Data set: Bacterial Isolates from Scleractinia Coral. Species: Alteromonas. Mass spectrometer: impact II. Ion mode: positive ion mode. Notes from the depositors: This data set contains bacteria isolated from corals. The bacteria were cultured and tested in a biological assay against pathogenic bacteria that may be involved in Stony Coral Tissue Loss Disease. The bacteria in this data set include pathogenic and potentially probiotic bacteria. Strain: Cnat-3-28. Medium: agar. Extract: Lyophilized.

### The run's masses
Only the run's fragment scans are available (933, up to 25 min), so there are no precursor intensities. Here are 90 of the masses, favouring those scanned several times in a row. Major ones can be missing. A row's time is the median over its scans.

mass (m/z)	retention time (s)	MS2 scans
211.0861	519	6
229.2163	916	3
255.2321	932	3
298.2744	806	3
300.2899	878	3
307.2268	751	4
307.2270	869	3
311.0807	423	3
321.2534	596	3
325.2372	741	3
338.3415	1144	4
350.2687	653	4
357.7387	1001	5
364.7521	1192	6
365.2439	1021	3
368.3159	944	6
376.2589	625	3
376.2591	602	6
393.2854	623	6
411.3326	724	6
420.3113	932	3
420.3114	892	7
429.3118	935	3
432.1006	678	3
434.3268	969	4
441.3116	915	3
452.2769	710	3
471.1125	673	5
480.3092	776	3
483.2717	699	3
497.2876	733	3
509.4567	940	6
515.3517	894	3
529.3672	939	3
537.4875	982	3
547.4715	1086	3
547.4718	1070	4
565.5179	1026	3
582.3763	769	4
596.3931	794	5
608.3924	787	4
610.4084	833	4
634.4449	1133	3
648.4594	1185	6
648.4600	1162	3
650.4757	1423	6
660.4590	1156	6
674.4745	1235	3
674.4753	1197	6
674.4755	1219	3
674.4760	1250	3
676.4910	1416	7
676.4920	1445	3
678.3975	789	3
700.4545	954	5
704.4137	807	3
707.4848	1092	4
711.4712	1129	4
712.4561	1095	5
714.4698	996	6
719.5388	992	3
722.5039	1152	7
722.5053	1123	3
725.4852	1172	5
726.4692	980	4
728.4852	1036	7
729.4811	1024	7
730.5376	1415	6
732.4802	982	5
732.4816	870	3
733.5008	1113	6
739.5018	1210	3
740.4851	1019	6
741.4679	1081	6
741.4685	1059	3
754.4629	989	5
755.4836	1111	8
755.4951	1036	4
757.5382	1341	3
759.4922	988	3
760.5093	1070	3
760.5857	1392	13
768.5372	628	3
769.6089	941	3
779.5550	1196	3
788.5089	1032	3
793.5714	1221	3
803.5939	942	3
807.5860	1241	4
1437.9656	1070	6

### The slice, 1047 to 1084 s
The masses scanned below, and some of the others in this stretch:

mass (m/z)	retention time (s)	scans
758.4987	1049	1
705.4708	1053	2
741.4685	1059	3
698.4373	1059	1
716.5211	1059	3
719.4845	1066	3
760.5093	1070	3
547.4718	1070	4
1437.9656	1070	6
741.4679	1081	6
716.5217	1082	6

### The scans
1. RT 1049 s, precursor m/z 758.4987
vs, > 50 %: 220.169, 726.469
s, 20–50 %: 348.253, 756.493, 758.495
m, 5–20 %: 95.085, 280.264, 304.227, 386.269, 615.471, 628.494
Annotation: Neutral losses: CH4O to 726.469. Small ions: 95.085 C7H11+.

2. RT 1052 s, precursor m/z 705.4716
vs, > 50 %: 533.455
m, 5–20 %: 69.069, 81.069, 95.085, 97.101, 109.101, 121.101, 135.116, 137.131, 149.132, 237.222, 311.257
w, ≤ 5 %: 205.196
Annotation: Ion C37H70O10P+, likely [M+H]+ of C37H69O10P; structure open. Likely class: Glycerophospholipids.
Peak formulas, by exact mass:
m/z 69.069 C5H9+
m/z 81.069 C6H9+
m/z 95.085 C7H11+
m/z 97.101 C7H13+
m/z 109.101 C8H13+
m/z 137.131 C10H17+
m/z 149.132 C11H17+
m/z 205.196 C15H25+
m/z 237.222 C16H29O+
m/z 311.257 C19H35O3+
m/z 533.455 C34H61O4+

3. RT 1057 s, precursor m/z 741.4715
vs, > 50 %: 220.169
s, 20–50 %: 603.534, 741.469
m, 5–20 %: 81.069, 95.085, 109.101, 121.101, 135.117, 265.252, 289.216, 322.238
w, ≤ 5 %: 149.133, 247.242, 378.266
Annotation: Ion formula C40H70O10P+; adduct and structure open. This scan alone may not settle the call. Some main peaks are unassigned, so the spectrum may be mixed.

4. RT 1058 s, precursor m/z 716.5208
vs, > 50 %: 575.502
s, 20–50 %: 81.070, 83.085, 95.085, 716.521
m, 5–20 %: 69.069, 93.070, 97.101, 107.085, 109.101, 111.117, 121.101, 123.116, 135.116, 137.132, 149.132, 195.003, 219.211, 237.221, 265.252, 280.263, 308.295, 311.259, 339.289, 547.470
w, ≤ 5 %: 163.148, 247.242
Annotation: phosphatidylethanolamine; PE 34:2; C39H74NO8P; [M+H]+.
Peak formulas, by exact mass:
m/z 69.069 C5H9+
m/z 81.070 C6H9+
m/z 83.085 C6H11+
m/z 93.070 C7H9+
m/z 95.085 C7H11+
m/z 97.101 C7H13+
m/z 107.085 C8H11+
m/z 109.101 C8H13+
m/z 111.117 C8H15+
m/z 123.116 C9H15+
m/z 137.132 C10H17+
m/z 149.132 C11H17+
m/z 163.148 C12H19+
m/z 219.211 C16H27+
m/z 237.221 C16H29O+
m/z 247.242 C18H31+
m/z 265.252 C18H33O+
m/z 280.263 C18H34NO+
m/z 308.295 C20H38NO+
m/z 311.259 C19H35O3+
m/z 339.289 C21H39O3+
m/z 547.470 C35H63O4+
m/z 575.502 C37H67O4+
m/z 716.521 precursor

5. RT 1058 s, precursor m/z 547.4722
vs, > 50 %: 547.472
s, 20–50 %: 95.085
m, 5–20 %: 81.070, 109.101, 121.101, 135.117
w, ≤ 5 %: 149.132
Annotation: Ion C35H63O4+, likely [M+H-H2O]+ of C35H64O5; structure open. Likely class: Glycerolipids. This scan alone may not settle the call.
Peak formulas, by exact mass:
m/z 81.070 C6H9+
m/z 95.085 C7H11+
m/z 109.101 C8H13+
m/z 149.132 C11H17+
m/z 547.472 precursor

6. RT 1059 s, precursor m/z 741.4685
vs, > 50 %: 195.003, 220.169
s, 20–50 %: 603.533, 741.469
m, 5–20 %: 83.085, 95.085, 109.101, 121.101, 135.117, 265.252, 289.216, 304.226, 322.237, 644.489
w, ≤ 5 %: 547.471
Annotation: Ion formula C40H70O10P+; adduct and structure open. This scan alone may not settle the call. Some main peaks are unassigned, so the spectrum may be mixed.

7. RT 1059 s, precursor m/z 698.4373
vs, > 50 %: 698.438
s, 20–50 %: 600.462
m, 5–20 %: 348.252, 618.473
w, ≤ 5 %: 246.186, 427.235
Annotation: A weak lead: PS O-29:2, C35H66NO9P, [M+Na]+.
Peak formulas, by exact mass:
m/z 246.186 C16H24NO+
m/z 600.462 C35H63NNaO5+
m/z 618.473 C35H65NNaO6+
m/z 698.438 precursor

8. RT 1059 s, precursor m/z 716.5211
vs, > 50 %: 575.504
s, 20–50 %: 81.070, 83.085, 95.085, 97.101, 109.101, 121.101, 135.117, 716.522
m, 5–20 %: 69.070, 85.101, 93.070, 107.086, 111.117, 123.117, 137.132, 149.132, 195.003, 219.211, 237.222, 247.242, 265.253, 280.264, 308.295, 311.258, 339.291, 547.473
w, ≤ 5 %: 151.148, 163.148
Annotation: Level 3: PE 34:2 | C39H74NO8P | [M+H]+.
Peak formulas, by exact mass:
m/z 69.070 C5H9+
m/z 81.070 C6H9+
m/z 83.085 C6H11+
m/z 85.101 C6H13+
m/z 93.070 C7H9+
m/z 95.085 C7H11+
m/z 97.101 C7H13+
m/z 107.086 C8H11+
m/z 109.101 C8H13+
m/z 111.117 C8H15+
m/z 123.117 C9H15+
m/z 137.132 C10H17+
m/z 149.132 C11H17+
m/z 151.148 C11H19+
m/z 163.148 C12H19+
m/z 219.211 C16H27+
m/z 237.222 C16H29O+
m/z 247.242 C18H31+
m/z 265.253 C18H33O+
m/z 280.264 C18H34NO+
m/z 308.295 C20H38NO+
m/z 311.258 C19H35O3+
m/z 339.291 C21H39O3+
m/z 547.473 C35H63O4+
m/z 575.504 C37H67O4+
m/z 716.522 precursor

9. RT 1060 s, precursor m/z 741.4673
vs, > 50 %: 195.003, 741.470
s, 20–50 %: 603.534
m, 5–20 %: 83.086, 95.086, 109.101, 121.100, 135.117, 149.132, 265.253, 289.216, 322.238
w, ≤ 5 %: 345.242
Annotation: Best ion formula, uncertain: C38H71NaO10P+.
Peak formulas, by exact mass:
m/z 83.086 C6H11+
m/z 95.086 C7H11+
m/z 109.101 C8H13+
m/z 149.132 C11H17+
m/z 195.003 C3H9NaO6P+
m/z 265.253 C18H33O+
m/z 289.216 C19H29O2+
m/z 345.242 C22H33O3+
m/z 741.470 precursor

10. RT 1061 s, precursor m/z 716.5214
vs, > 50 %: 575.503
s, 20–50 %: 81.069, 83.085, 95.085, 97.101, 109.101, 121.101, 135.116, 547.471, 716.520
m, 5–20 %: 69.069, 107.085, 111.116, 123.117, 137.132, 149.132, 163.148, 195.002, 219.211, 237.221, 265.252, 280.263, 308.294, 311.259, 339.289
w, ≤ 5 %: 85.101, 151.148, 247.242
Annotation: PE 34:2, C39H74NO8P, [M+H]+; phosphatidylethanolamine by its class-specific fragments.
Peak formulas, by exact mass:
m/z 69.069 C5H9+
m/z 81.069 C6H9+
m/z 83.085 C6H11+
m/z 85.101 C6H13+
m/z 95.085 C7H11+
m/z 97.101 C7H13+
m/z 107.085 C8H11+
m/z 109.101 C8H13+
m/z 111.116 C8H15+
m/z 123.117 C9H15+
m/z 137.132 C10H17+
m/z 149.132 C11H17+
m/z 151.148 C11H19+
m/z 163.148 C12H19+
m/z 219.211 C16H27+
m/z 237.221 C16H29O+
m/z 247.242 C18H31+
m/z 265.252 C18H33O+
m/z 280.263 C18H34NO+
m/z 308.294 C20H38NO+
m/z 311.259 C19H35O3+
m/z 339.289 C21H39O3+
m/z 547.471 C35H63O4+
m/z 575.503 C37H67O4+
m/z 716.520 precursor

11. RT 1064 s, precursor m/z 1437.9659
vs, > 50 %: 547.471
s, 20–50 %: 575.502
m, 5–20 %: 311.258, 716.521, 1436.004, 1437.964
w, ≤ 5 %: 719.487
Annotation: Ion formula C76H143O20P2+; adduct and structure open. Another ion of the same compound would help confirm this. Some main peaks are unassigned, so the spectrum may be mixed.

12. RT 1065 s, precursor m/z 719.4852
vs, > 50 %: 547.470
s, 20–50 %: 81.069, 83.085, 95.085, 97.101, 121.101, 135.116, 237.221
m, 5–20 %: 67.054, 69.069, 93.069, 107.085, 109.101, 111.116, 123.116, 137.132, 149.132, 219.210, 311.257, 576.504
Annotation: Best ion formula, uncertain: C38H72O10P+.
Peak formulas, by exact mass:
m/z 67.054 C5H7+
m/z 69.069 C5H9+
m/z 81.069 C6H9+
m/z 83.085 C6H11+
m/z 93.069 C7H9+
m/z 95.085 C7H11+
m/z 97.101 C7H13+
m/z 107.085 C8H11+
m/z 109.101 C8H13+
m/z 111.116 C8H15+
m/z 123.116 C9H15+
m/z 137.132 C10H17+
m/z 149.132 C11H17+
m/z 219.210 C16H27+
m/z 237.221 C16H29O+
m/z 311.257 C19H35O3+
m/z 547.470 C35H63O4+

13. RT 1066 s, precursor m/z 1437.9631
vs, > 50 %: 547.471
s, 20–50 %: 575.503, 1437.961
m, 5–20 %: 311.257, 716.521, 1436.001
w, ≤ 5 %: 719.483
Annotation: Ion formula C76H143O20P2+; adduct and structure open. Another ion of the same compound would help confirm this. Some main peaks are unassigned, so the spectrum may be mixed.

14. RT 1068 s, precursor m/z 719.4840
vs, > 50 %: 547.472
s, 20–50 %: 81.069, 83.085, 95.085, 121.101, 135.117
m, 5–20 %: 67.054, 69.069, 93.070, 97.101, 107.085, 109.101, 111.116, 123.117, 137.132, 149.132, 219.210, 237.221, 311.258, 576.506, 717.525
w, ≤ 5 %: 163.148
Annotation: Best ion formula, uncertain: C38H72O10P+.
Peak formulas, by exact mass:
m/z 67.054 C5H7+
m/z 69.069 C5H9+
m/z 81.069 C6H9+
m/z 83.085 C6H11+
m/z 93.070 C7H9+
m/z 95.085 C7H11+
m/z 97.101 C7H13+
m/z 107.085 C8H11+
m/z 109.101 C8H13+
m/z 111.116 C8H15+
m/z 123.117 C9H15+
m/z 137.132 C10H17+
m/z 149.132 C11H17+
m/z 163.148 C12H19+
m/z 219.210 C16H27+
m/z 237.221 C16H29O+
m/z 311.258 C19H35O3+
m/z 547.472 C35H63O4+

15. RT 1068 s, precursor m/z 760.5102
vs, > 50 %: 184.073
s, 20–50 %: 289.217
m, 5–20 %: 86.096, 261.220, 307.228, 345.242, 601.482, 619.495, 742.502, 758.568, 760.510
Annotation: Best ion formula, uncertain: C40H75NO10P+. Likely class: Glycerophospholipids.
Peak formulas, by exact mass:
m/z 86.096 C5H12N+
m/z 184.073 C5H15NO4P+
m/z 261.220 C18H29O+
m/z 289.217 C19H29O2+
m/z 307.228 C19H31O3+
m/z 345.242 C22H33O3+
m/z 601.482 C38H65O5+
m/z 619.495 C38H67O6+
m/z 742.502 C40H73NO9P+
m/z 760.510 precursor

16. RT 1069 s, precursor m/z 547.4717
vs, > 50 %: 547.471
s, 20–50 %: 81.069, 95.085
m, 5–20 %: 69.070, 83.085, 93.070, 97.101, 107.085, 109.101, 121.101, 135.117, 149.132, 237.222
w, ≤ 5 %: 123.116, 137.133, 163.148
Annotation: Best ion formula, uncertain: C35H63O4+.
Peak formulas, by exact mass:
m/z 69.070 C5H9+
m/z 81.069 C6H9+
m/z 83.085 C6H11+
m/z 93.070 C7H9+
m/z 95.085 C7H11+
m/z 97.101 C7H13+
m/z 107.085 C8H11+
m/z 109.101 C8H13+
m/z 123.116 C9H15+
m/z 137.133 C10H17+
m/z 149.132 C11H17+
m/z 163.148 C12H19+
m/z 237.222 C16H29O+
m/z 547.471 precursor

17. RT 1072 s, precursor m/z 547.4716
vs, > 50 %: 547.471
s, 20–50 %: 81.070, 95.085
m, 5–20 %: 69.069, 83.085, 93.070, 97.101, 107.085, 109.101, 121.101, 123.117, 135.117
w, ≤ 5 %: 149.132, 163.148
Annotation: Ion C35H63O4+, likely [M+H-H2O]+ of C35H64O5; structure open.
Peak formulas, by exact mass:
m/z 69.069 C5H9+
m/z 81.070 C6H9+
m/z 83.085 C6H11+
m/z 93.070 C7H9+
m/z 95.085 C7H11+
m/z 97.101 C7H13+
m/z 107.085 C8H11+
m/z 109.101 C8H13+
m/z 123.117 C9H15+
m/z 149.132 C11H17+
m/z 163.148 C12H19+
m/z 547.471 precursor

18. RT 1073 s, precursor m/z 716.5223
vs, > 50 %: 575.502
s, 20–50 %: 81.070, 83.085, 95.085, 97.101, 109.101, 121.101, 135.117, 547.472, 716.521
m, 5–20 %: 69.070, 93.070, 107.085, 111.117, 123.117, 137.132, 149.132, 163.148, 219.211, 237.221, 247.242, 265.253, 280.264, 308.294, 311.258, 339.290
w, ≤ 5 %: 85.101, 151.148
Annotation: [M+H]+ of PE 34:2, C39H74NO8P (rule-based lipid annotation).
Peak formulas, by exact mass:
m/z 69.070 C5H9+
m/z 81.070 C6H9+
m/z 83.085 C6H11+
m/z 85.101 C6H13+
m/z 93.070 C7H9+
m/z 95.085 C7H11+
m/z 97.101 C7H13+
m/z 107.085 C8H11+
m/z 109.101 C8H13+
m/z 111.117 C8H15+
m/z 123.117 C9H15+
m/z 137.132 C10H17+
m/z 149.132 C11H17+
m/z 151.148 C11H19+
m/z 163.148 C12H19+
m/z 219.211 C16H27+
m/z 237.221 C16H29O+
m/z 247.242 C18H31+
m/z 265.253 C18H33O+
m/z 280.264 C18H34NO+
m/z 308.294 C20H38NO+
m/z 311.258 C19H35O3+
m/z 339.290 C21H39O3+
m/z 547.472 C35H63O4+
m/z 575.502 C37H67O4+
m/z 716.521 precursor

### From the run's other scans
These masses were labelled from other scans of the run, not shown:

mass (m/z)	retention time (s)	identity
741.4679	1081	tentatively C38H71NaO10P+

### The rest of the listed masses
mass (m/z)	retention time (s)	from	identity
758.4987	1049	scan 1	unlabelled
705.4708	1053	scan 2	probably C37H69O10P [M+H]+
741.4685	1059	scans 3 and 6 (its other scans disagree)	probably C40H70O10P+ (the spectrum may be mixed)
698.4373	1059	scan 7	tentatively PS O-29:2, C35H66NO9P [M+Na]+
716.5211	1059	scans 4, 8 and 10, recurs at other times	PE 34:2, C39H74NO8P [M+H]+ (perhaps background, or a peak's tail)
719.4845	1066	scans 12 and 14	tentatively C38H72O10P+
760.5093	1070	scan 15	tentatively C40H75NO10P+
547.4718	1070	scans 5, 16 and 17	probably C35H64O5 [M+H-H2O]+
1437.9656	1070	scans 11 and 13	probably C76H143O20P2+ (the spectrum may be mixed)
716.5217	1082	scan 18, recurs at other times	PE 34:2, C39H74NO8P [M+H]+ (perhaps background, or a peak's tail)